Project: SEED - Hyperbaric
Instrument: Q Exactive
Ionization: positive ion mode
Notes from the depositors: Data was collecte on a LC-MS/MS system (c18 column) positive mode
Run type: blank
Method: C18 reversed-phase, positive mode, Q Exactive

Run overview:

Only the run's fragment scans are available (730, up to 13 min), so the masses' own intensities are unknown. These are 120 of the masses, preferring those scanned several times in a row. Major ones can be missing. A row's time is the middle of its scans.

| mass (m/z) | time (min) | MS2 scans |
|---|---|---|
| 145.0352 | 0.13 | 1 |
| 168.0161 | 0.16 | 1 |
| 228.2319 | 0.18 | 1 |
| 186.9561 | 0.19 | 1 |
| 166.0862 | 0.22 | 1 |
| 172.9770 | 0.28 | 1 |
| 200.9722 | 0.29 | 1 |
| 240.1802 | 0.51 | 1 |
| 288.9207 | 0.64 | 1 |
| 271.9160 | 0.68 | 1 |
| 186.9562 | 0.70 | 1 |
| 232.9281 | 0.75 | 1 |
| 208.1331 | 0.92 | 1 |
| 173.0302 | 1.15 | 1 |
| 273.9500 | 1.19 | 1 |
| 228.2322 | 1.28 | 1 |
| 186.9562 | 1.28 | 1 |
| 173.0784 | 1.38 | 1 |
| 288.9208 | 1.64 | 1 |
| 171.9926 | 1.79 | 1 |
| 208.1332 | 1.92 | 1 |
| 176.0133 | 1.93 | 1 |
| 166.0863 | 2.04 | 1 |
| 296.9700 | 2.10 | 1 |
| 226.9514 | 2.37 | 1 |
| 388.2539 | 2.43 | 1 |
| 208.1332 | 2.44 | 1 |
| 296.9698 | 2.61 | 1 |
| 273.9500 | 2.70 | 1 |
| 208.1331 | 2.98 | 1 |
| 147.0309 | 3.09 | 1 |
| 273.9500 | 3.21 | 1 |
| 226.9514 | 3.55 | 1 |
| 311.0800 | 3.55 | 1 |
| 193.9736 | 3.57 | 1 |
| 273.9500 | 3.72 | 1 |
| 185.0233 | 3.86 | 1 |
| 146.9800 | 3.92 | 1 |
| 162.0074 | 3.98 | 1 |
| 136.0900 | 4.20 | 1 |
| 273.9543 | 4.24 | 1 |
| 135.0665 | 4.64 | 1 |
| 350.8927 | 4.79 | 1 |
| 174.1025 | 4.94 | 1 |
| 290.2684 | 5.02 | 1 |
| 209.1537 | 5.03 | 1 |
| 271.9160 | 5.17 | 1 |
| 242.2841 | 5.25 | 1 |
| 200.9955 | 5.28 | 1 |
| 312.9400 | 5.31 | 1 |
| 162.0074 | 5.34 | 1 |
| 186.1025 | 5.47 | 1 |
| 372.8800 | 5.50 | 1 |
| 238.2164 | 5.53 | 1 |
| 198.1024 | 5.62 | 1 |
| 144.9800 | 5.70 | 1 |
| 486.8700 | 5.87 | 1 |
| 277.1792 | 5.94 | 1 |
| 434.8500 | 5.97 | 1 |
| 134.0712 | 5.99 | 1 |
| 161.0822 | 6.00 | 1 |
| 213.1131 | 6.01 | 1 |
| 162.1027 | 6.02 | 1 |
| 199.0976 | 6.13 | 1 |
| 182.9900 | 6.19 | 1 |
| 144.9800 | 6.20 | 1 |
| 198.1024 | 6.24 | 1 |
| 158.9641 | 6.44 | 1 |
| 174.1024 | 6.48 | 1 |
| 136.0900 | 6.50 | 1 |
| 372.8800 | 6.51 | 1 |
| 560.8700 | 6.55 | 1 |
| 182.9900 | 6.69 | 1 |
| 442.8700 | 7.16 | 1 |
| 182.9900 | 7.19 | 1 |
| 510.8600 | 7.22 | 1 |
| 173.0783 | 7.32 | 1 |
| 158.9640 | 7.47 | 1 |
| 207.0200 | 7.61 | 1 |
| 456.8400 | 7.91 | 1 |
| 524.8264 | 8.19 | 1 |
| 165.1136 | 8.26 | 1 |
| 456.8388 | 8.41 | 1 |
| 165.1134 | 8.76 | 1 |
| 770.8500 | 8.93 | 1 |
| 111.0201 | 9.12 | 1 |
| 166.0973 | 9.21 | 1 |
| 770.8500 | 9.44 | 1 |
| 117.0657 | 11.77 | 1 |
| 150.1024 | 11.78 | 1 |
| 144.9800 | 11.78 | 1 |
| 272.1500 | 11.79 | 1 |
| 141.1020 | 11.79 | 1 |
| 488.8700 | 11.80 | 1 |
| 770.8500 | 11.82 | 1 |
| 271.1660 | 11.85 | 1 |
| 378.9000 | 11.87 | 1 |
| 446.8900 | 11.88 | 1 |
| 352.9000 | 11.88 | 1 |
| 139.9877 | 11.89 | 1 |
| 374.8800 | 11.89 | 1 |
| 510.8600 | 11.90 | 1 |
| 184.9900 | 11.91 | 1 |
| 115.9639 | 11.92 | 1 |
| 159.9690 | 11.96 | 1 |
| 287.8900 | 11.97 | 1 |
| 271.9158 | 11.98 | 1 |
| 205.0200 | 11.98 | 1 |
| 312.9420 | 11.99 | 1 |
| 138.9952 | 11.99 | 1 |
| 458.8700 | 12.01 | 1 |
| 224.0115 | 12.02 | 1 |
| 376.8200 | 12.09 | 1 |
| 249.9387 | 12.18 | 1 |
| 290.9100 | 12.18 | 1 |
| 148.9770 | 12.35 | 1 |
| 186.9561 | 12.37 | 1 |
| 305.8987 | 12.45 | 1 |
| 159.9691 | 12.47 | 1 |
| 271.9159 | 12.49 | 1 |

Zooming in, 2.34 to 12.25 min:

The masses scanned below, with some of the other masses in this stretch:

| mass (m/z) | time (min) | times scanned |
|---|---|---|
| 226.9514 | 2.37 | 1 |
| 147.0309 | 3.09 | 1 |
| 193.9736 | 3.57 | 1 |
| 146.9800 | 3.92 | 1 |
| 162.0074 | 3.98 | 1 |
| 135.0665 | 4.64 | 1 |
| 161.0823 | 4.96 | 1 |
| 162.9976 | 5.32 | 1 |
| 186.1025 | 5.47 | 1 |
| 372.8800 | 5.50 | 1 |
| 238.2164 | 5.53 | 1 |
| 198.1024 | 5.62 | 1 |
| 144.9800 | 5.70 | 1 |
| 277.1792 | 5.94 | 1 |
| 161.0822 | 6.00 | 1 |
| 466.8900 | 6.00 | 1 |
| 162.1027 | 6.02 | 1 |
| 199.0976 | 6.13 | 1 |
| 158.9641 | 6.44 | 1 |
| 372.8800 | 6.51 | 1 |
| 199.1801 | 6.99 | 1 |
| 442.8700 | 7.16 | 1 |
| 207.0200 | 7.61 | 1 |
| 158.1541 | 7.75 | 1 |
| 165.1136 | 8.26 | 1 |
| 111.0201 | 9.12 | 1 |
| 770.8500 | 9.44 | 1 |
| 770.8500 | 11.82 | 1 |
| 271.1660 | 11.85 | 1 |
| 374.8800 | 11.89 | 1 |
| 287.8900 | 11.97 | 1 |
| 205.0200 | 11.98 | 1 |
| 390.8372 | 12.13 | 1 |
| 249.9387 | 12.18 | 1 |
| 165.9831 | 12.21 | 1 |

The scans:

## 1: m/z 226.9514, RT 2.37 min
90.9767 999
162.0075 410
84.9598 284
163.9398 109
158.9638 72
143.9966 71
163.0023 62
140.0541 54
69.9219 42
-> Reads as salt cluster ion. (p = 0.94)

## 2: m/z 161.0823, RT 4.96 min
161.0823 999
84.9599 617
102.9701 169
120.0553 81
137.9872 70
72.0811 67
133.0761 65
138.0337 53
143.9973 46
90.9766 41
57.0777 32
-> Ion formula probably C8H9N4+.

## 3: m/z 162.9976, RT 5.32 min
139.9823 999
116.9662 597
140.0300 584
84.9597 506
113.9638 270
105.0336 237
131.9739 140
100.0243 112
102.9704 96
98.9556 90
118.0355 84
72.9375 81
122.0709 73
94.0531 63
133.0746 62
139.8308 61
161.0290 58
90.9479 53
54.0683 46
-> Reads as inorganic or metal-containing ion. (p = 0.80)

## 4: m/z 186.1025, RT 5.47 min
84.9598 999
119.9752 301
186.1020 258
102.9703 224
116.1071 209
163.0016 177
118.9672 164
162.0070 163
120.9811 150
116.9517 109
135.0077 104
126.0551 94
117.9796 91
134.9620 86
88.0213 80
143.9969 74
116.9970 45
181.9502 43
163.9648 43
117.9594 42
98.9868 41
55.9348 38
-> No formula scored well. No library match.

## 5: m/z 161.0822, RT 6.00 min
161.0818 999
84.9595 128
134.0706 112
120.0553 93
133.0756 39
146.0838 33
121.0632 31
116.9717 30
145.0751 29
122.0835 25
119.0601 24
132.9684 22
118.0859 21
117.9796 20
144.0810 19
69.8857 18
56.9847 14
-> The ion is C8H9N4+. A better scan would help confirm this.

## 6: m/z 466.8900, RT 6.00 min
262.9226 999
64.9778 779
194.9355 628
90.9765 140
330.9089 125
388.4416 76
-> Reads as inorganic or metal-containing ion. (p = 0.65)

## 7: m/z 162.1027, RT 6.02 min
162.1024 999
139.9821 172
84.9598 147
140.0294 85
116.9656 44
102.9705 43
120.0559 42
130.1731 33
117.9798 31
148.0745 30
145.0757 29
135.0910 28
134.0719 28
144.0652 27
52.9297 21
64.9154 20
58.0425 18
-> Reads as inorganic or metal-containing ion. A better scan would help confirm this. (p = 0.78)

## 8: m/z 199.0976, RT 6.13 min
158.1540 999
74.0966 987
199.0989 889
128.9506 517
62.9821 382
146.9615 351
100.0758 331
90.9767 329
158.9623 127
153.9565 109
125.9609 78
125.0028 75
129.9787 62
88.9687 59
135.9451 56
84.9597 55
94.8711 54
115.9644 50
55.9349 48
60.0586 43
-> No formula scored well. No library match.

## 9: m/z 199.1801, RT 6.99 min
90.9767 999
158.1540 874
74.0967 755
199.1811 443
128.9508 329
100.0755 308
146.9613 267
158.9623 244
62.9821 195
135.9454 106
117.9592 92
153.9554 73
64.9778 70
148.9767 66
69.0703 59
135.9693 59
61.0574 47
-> Ion formula probably C11H23N2O+.

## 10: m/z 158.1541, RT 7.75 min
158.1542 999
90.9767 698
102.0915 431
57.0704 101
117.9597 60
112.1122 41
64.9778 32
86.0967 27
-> Ion C9H20NO+, likely [M+H]+ of C9H19NO; structure open.

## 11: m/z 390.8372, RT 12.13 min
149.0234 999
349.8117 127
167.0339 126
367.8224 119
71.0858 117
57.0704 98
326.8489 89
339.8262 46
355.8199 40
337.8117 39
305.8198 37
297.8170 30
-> No formula scored well. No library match.

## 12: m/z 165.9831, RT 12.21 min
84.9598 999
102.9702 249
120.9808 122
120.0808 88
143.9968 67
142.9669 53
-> Reads as inorganic or metal-containing ion. (p = 0.80)

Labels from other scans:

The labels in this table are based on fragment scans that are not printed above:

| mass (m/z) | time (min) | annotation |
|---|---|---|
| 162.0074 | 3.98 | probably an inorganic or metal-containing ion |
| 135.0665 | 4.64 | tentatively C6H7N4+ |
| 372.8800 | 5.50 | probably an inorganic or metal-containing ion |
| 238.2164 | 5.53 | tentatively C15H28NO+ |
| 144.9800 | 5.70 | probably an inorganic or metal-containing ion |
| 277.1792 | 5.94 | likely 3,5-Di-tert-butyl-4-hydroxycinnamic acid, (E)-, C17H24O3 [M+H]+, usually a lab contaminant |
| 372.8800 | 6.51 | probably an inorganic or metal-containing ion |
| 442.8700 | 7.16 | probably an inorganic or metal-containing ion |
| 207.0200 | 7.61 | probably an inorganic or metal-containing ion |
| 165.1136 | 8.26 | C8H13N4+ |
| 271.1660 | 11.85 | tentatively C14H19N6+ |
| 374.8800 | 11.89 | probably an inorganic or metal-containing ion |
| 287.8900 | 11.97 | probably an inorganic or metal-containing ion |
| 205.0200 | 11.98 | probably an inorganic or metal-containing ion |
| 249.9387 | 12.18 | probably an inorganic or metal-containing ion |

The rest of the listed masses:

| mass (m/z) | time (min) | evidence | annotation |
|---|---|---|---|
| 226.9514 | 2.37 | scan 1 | probably a salt cluster ion |
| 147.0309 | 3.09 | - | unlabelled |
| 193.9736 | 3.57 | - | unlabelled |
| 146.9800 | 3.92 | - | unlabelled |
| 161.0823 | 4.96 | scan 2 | tentatively C8H9N4+ |
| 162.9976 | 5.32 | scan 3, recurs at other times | probably an inorganic or metal-containing ion (perhaps background, or a peak's tail) |
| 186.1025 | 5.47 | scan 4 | unlabelled |
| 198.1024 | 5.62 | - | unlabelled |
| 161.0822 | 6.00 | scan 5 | probably C8H9N4+ |
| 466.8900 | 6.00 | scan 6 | probably an inorganic or metal-containing ion |
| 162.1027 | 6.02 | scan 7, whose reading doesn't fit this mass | unlabelled |
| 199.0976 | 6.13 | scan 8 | unlabelled |
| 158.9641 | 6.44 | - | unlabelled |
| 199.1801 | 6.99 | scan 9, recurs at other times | tentatively C11H23N2O+ (perhaps background, or a peak's tail) |
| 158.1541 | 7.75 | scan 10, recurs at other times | probably C9H19NO [M+H]+ (perhaps background, or a peak's tail) |
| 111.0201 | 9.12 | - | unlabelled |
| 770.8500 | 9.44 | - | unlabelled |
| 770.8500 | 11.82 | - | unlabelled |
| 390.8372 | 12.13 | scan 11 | unlabelled |
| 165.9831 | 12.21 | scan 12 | probably an inorganic or metal-containing ion |